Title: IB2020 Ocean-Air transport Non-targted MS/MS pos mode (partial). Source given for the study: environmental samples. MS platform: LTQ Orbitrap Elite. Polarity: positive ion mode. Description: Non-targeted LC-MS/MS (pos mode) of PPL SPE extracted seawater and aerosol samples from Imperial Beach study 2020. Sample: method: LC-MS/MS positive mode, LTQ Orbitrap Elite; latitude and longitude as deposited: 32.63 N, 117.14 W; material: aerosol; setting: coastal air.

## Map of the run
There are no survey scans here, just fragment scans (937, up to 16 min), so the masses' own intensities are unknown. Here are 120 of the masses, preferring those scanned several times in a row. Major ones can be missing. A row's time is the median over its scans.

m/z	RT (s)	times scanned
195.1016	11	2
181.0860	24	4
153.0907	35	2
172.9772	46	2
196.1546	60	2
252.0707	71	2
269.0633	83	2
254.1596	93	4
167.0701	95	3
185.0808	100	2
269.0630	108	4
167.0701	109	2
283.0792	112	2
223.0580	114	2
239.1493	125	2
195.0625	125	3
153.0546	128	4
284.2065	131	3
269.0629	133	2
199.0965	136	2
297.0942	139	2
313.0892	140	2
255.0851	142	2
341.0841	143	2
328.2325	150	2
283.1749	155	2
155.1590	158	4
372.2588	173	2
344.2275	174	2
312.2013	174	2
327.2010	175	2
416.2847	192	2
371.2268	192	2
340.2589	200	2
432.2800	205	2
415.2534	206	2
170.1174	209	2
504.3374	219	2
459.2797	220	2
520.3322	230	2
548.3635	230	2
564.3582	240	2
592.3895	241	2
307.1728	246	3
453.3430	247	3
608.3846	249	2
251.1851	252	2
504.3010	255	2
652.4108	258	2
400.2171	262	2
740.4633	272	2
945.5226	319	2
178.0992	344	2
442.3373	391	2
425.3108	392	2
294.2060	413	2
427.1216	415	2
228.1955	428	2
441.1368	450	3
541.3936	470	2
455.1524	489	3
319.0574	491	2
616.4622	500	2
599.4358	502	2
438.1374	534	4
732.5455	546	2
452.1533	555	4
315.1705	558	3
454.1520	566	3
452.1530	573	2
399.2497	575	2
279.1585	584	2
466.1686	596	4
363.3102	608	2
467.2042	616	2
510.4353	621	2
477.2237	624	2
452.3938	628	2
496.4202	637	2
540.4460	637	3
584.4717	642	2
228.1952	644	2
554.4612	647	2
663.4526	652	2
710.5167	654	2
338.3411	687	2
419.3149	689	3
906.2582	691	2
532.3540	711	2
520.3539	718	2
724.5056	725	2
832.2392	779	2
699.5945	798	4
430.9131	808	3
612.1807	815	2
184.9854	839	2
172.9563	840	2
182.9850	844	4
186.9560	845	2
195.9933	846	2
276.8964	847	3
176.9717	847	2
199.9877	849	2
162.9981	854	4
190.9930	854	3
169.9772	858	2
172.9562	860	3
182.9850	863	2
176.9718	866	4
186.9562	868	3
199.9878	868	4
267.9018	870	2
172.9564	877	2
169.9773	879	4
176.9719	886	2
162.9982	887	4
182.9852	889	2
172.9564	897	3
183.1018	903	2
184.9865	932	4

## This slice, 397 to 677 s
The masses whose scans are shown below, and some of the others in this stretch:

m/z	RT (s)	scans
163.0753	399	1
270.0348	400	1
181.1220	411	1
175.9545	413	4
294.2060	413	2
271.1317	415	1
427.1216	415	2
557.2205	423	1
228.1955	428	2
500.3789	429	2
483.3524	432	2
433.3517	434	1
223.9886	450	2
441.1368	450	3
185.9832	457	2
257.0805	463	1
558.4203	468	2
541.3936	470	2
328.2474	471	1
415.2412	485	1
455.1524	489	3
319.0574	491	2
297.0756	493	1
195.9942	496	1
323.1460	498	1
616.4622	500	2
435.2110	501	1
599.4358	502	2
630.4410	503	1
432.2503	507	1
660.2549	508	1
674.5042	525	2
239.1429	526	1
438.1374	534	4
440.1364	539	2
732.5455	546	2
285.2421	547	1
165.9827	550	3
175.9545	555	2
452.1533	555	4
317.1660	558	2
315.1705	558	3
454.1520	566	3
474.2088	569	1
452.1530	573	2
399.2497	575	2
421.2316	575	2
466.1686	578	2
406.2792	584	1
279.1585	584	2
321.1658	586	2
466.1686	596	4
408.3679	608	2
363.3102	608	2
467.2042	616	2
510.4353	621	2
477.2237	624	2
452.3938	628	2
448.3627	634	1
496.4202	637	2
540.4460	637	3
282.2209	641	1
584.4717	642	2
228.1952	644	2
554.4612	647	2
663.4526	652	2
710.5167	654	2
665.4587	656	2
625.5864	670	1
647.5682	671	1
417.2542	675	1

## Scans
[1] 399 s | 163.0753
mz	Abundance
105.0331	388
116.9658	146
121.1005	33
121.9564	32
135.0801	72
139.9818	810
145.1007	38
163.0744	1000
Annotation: Composition C10H11O2+; not identified further.

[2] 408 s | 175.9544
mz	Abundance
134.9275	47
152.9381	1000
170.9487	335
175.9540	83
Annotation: Reads as inorganic or metal-containing ion.

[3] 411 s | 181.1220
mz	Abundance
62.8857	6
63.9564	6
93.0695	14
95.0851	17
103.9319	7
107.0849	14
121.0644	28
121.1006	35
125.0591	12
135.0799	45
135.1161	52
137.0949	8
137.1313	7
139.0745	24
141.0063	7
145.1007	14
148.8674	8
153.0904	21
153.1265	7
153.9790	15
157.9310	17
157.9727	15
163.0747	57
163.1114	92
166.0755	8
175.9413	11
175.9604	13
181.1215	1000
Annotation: Likely formula C11H16O2 ([M+H]+, ion C11H17O2+).
Candidates for C11H16O2 [M+H]+, with the chance of each: Dihydroactinidiolide, CC1(C)CCCC2(C)OC(=O)C=C12 (0.27); something else (0.73)
Peak assignments: 93.0695 C7H9+ (loss of C4H8O2); 95.0851 C7H11+ (loss of C4H6O2); 107.0849 C8H11+ (loss of C3H6O2); 121.0644 C8H9O+ (loss of C3H8O); 121.1006 C9H13+ (loss of C2H4O2); 125.0591 C7H9O2+ (loss of C4H8); 135.0799 C9H11O+ (loss of C2H6O); 135.1161 C10H15+ (loss of CH2O2); 137.0949 C9H13O+ (loss of C2H4O); 137.1313 C10H17+ (loss of CO2); 139.0745 C8H11O2+ (loss of C3H6); 145.1007 C11H13+ (loss of 2 H2O); 153.0904 C9H13O2+ (loss of C2H4); 153.1265 C10H17O+ (loss of CO); 163.1114 C11H15O+ (loss of H2O); 181.1215 C11H17O2+ precursor

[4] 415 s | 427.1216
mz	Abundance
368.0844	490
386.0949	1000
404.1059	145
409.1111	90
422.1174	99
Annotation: Ranked ion formulas (unconfirmed): C18H20N4NaO7+ 0.23.

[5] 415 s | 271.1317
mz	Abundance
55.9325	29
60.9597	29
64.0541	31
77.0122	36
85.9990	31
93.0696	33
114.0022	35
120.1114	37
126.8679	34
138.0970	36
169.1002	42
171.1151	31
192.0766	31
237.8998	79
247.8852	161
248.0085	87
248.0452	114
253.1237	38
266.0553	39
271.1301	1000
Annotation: By mass alone: 169.1002 C13H13+, 93.0696 C7H9+.

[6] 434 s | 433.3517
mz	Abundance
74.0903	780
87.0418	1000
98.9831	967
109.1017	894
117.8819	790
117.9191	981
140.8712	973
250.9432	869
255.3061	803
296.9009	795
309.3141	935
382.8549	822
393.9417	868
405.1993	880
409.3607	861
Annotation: Composition C24H49O6+; not identified further. This scan alone may not settle the call.

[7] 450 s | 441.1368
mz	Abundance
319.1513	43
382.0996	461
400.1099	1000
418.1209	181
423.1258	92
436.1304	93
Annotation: Ranked ion formulas (unconfirmed): C22H19F2N4O4+ 0.17.

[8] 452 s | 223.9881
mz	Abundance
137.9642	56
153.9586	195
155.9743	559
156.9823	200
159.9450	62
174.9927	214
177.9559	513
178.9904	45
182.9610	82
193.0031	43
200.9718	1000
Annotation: Reads as inorganic or metal-containing ion.

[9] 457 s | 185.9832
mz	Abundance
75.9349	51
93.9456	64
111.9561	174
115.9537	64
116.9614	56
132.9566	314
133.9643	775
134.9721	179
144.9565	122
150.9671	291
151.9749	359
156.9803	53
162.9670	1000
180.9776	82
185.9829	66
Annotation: Reads as inorganic or metal-containing ion.

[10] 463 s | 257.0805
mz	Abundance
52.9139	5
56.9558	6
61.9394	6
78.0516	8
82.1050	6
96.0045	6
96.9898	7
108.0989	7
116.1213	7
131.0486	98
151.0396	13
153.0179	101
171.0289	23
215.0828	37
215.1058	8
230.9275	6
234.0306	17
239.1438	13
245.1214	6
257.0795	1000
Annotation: Tentatively Pinocembrin, O=C1CC(c2ccccc2)Oc2cc(O)cc(O)c21 or a related isomer (C15H12O4, [M+H]+).
Candidates for C15H12O4 [M+H]+, with the chance of each: Pinocembrin, O=C1CC(c2ccccc2)Oc2cc(O)cc(O)c21 (0.39); Pinocembrin chalcone, O=C(C=Cc1ccccc1)c1c(O)cc(O)cc1O (0.05); something else (0.56)
Peak assignments: 131.0486 C9H7O+ (loss of C6H6O3); 153.0179 C7H5O4+ (loss of C8H8); 257.0795 C15H13O4+ precursor

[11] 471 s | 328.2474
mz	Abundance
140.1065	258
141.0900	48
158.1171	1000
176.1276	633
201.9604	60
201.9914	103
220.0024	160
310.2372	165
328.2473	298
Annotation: [M+H]+ of C18H33NO4; probably CC(C)CC1NC(=O)CCCCCCCC(C)OC(=O)CC1O or a near isomer.
Candidates for C18H33NO4 [M+H]+, with the chance of each: CC(C)CC1NC(=O)CCCCCCCC(C)OC(=O)CC1O (0.31); something else (0.69)
Peak assignments: 140.1065 C8H14NO+ (loss of C10H20O3); 141.0900 C8H13O2+ (loss of C10H21NO2); 158.1171 C8H16NO2+ (loss of C10H18O2); 176.1276 C8H18NO3+ (loss of C10H16O); 310.2372 C18H32NO3+ (loss of H2O); 328.2473 C18H34NO4+ precursor

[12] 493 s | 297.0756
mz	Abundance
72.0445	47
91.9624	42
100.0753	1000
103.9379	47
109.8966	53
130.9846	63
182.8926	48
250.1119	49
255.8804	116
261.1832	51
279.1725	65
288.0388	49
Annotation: Likely formula C10H20N2O2S3 ([M+H]+, ion C10H21N2O2S3+). This ion alone may not settle the call.
Peak assignments: 72.0445 C3H6NO+; 91.9624 CH2NS2+; 100.0753 C5H10NO+ (loss of C5H11NOS3)

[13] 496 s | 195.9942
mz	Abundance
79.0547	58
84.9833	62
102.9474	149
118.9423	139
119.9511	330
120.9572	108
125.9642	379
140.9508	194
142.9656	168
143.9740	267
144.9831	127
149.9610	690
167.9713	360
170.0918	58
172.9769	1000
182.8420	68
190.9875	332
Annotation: Reads as inorganic or metal-containing ion.

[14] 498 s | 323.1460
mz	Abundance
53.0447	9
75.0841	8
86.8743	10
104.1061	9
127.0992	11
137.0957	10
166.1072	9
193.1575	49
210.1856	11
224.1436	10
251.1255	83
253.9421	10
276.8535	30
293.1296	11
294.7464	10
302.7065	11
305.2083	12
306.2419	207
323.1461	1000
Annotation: Ion formula probably C15H24NaO6+. This scan alone may not settle the call.

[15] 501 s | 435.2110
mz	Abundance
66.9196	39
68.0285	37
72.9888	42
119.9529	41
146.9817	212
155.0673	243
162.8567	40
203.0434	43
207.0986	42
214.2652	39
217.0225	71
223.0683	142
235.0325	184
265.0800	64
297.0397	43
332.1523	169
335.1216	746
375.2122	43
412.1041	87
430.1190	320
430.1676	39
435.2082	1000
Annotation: Likely formula C18H37O8P ([M+Na]+, ion C18H37NaO8P+). Likely class: Organic phosphoric acids and derivatives.
Candidates for C18H37O8P [M+Na]+, with the chance of each: bis(2-butoxyethyl) 2-(4-oxobutoxy)ethyl phosphate, CCCCOCCOP(=O)(OCCOCCCC)OCCOCCCC=O (0.13); something else (0.87)
Peak assignments: 146.9817 C2H5NaO4P+; 155.0673 C6H12NaO3+; 203.0434 C6H13NaO4P+; 217.0225 C6H11NaO5P+; 235.0325 C6H13NaO6P+; 265.0800 C8H19NaO6P+ (loss of C10H18O2); 335.1216 C12H25NaO7P+ (loss of C6H12O); 375.2122 C15H36O8P+ (loss of C3HNa); 435.2082 C18H37NaO8P+ precursor

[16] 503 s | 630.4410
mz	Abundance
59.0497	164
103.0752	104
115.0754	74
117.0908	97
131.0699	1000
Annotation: Likely formula C30H60O12 ([M+NH4]+, ion C30H64NO12+).
Candidates for C30H60O12 [M+NH4]+, with the chance of each: CC(O)COC(C)COC(C)COC(C)COC(C)COC(C)COC(C)COC(C)COC(C)COC(C)C(=O)O (in silico) (0.11); CC(O)COC(C)COC(C)COC(C)COC(C)COC(C)COC(C)COC(C)COC(C)COCCC(=O)O (0.04); something else (0.85)
Peak assignments: 59.0497 C3H7O+; 103.0752 C5H11O2+; 115.0754 C6H11O2+; 117.0908 C6H13O2+; 131.0699 C6H11O3+

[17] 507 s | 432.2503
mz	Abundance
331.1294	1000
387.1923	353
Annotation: Ion formula probably C21H39NO6P+. This ion alone may not settle the call.
Peak assignments: 331.1294 C15H24O6P+ (loss of C6H15N); 387.1923 C19H32O6P+ (loss of C2H7N)

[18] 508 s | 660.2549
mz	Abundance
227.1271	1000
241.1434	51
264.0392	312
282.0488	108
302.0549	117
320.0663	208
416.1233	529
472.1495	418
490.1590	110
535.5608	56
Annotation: Ranked ion formulas (unconfirmed): C35H38N3O10+ 0.12.

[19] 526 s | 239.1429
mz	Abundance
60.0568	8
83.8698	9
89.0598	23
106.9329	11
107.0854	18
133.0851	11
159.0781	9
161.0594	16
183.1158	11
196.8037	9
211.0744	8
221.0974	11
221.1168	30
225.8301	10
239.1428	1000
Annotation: Ion formula probably C17H19O+. This scan alone may not settle the call.

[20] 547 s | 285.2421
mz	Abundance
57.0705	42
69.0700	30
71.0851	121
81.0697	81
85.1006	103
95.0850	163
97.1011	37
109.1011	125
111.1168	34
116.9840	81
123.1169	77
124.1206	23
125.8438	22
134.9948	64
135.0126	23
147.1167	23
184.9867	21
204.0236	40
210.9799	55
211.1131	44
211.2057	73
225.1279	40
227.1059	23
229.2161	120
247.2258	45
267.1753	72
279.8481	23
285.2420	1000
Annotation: Composition C17H33O3+; not identified further.
Peak assignments: 57.0705 C4H9+; 69.0700 C5H9+; 71.0851 C5H11+; 81.0697 C6H9+; 85.1006 C6H13+; 95.0850 C7H11+ (loss of C10H22O3); 97.1011 C7H13+ (loss of C10H20O3); 109.1011 C8H13+ (loss of C9H20O3); 111.1168 C8H15+ (loss of C9H18O3); 123.1169 C9H15+ (loss of C8H18O3); 147.1167 C11H15+; 211.2057 C14H27O+ (loss of C3H6O2); 229.2161 C14H29O2+ (loss of C3H4O); 247.2258 C14H31O3+ (loss of C3H2); 285.2420 C17H33O3+ precursor

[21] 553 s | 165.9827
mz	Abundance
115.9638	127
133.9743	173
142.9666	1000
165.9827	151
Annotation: Reads as inorganic or metal-containing ion.

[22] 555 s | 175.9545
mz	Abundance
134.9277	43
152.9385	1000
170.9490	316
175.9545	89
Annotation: Reads as inorganic or metal-containing ion.

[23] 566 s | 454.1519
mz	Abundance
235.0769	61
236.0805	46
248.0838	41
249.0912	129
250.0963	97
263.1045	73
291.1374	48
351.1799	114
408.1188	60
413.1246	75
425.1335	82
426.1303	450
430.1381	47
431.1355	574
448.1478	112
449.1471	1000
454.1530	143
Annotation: Probably not a sample metabolite as such: iron adduct ion, FeC17H35N2O6Cl+.

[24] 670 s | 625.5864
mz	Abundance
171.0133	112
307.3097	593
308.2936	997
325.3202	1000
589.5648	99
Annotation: Tentatively CCCCCCC(O)CCCCCCCCCCC(=O)NCCNC(=O)CCCCCCCCCCC(O)CCCCCC or a related isomer (C38H76N2O4, [M+H]+). Likely class: Fatty Acyls.
Peak assignments: 307.3097 C20H39N2+; 308.2936 C20H38NO+; 325.3202 C20H41N2O+; 589.5648 C38H73N2O2+ (loss of 2 H2O)

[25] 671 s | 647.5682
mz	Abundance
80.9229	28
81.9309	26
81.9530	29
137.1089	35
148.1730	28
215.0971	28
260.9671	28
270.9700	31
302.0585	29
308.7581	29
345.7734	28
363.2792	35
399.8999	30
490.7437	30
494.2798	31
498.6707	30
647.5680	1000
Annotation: Comes out with scan 24, and the two masses fit one molecule, C38H76N2O4, as [M+H]+ there and [M+Na]+ here. That would make the ion C38H76N2NaO4+.

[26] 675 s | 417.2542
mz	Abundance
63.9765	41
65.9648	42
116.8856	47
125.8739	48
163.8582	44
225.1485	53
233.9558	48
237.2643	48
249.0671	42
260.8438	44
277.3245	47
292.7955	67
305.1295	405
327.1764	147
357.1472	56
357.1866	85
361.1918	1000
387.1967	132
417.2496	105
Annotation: Likely formula C25H37O3P ([M+H]+, ion C25H38O3P+). Likely class: Benzene and substituted derivatives. This scan alone may not settle the call.
Candidates for C25H37O3P [M+H]+, with the chance of each: CC(C)(C)c1ccc(OP(C)(=O)Oc2ccc(C(C)(C)C)cc2C(C)(C)C)cc1 (in silico) (0.06); Cc1ccc(OP(O)Oc2ccc(C(C)(C)C)cc2C(C)(C)C)c(C(C)(C)C)c1 (0.04); Cc1cc(C(C)(C)C)ccc1OP(O)Oc1ccc(C(C)(C)C)cc1C(C)(C)C (0.03); something else (0.87)
Peak assignments: 249.0671 C13H14O3P+ (loss of C12H24); 305.1295 C17H22O3P+ (loss of C8H16); 361.1918 C21H30O3P+ (loss of C4H8); 417.2496 C25H38O3P+ precursor

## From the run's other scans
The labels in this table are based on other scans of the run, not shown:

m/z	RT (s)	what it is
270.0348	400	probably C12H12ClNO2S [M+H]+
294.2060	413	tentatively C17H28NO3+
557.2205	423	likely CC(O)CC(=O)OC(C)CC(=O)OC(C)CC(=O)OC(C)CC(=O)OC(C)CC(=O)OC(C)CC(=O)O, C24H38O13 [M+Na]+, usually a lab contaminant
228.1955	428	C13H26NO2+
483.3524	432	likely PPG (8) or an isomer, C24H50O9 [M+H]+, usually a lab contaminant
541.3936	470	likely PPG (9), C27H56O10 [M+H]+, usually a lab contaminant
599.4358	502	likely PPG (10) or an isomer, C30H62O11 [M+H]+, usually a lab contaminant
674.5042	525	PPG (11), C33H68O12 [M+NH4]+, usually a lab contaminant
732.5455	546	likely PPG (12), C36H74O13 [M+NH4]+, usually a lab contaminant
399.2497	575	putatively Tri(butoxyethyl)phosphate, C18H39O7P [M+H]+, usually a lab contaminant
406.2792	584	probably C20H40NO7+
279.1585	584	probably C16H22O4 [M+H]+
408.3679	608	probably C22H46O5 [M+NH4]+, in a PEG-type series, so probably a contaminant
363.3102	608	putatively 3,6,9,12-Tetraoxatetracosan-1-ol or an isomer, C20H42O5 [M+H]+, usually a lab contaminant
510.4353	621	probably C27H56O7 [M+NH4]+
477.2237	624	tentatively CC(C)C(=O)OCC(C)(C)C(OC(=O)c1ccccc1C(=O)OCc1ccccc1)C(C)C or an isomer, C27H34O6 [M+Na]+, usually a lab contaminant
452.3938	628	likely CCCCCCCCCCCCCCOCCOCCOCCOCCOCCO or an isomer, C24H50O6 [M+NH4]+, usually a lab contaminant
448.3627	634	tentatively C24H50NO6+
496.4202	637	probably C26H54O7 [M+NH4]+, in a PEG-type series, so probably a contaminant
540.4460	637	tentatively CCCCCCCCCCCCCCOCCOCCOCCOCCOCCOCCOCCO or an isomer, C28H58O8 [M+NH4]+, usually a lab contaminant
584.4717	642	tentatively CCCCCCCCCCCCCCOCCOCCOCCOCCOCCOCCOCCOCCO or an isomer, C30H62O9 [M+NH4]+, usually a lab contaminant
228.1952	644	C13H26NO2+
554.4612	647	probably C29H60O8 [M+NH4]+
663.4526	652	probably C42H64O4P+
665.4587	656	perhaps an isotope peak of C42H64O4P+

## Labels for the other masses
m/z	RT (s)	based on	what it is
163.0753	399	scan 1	probably C10H11O2+
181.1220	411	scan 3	probably C11H16O2 [M+H]+
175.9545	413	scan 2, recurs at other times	probably an inorganic or metal-containing ion (perhaps background, or a peak's tail)
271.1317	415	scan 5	unlabelled
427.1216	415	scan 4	unlabelled
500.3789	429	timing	probably [M+NH4]+ of the molecule that gives 483.3524 (likely PPG (8) or an isomer), usually a lab contaminant
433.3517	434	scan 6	probably C24H49O6+
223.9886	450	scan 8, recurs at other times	probably an inorganic or metal-containing ion (perhaps background, or a peak's tail)
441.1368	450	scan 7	unlabelled
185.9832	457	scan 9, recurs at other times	probably an inorganic or metal-containing ion (perhaps background, or a peak's tail)
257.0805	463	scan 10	tentatively Pinocembrin or an isomer, C15H12O4 [M+H]+
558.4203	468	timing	probably [M+NH4]+ of the molecule that gives 541.3936 (likely PPG (9)), usually a lab contaminant
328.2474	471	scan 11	likely CC(C)CC1NC(=O)CCCCCCCC(C)OC(=O)CC1O or an isomer, C18H33NO4 [M+H]+
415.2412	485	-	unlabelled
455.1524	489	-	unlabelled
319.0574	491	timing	probably [M+Na]+ of the molecule that gives 297.0756 (C10H20N2O2S3)
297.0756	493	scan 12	probably C10H20N2O2S3 [M+H]+
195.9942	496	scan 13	probably an inorganic or metal-containing ion
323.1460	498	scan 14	tentatively C15H24NaO6+
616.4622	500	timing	probably [M+NH4]+ of the molecule that gives 599.4358 (likely PPG (10) or an isomer), usually a lab contaminant
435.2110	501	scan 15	probably C18H37O8P [M+Na]+
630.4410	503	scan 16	probably C30H60O12 [M+NH4]+
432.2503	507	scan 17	tentatively C21H39NO6P+
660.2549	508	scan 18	unlabelled
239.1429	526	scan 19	tentatively C17H19O+
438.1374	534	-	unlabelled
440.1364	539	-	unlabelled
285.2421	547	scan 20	C17H33O3+
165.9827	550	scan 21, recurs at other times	probably an inorganic or metal-containing ion (perhaps background, or a peak's tail)
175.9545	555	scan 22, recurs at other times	probably an inorganic or metal-containing ion (perhaps background, or a peak's tail)
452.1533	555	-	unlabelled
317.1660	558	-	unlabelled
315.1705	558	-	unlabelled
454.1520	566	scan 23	probably an iron adduct ion
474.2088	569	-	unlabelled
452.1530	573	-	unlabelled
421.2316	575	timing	probably [M+Na]+ of the molecule that gives 399.2497 (putatively Tri(butoxyethyl)phosphate), usually a lab contaminant
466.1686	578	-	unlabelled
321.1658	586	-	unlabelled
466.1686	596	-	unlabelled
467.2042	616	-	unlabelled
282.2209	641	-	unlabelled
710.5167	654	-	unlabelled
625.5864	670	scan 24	tentatively CCCCCCC(O)CCCCCCCCCCC(=O)NCCNC(=O)CCCCCCCCCCC(O)CCCCCC or an isomer, C38H76N2O4 [M+H]+, usually a lab contaminant
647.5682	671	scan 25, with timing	probably [M+Na]+ of the molecule that gives 625.5864 (C38H76N2O4), usually a lab contaminant
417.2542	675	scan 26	probably C25H37O3P [M+H]+

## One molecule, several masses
- At 432 s, 2 masses probably come from one molecule, likely PPG (8) or an isomer (C24H50O9), usually a lab contaminant: 483.3524 [M+H]+ and 500.3789 [M+NH4]+.
- At 470 s, 2 masses probably come from one molecule, likely PPG (9) (C27H56O10), usually a lab contaminant: 541.3936 [M+H]+ and 558.4203 [M+NH4]+.
- At 493 s, 2 masses probably come from one molecule, C10H20N2O2S3: 297.0756 [M+H]+ and 319.0574 [M+Na]+.
- At 502 s, 2 masses probably come from one molecule, likely PPG (10) or an isomer (C30H62O11), usually a lab contaminant: 599.4358 [M+H]+ and 616.4622 [M+NH4]+.
- At 575 s, 2 masses probably come from one molecule, putatively Tri(butoxyethyl)phosphate (C18H39O7P), usually a lab contaminant: 399.2497 [M+H]+ and 421.2316 [M+Na]+.
- At 670 s, 2 masses probably come from one molecule, tentatively CCCCCCC(O)CCCCCCCCCCC(=O)NCCNC(=O)CCCCCCCCCCC(O)CCCCCC or an isomer (C38H76N2O4), usually a lab contaminant: 625.5864 [M+H]+ and 647.5682 [M+Na]+.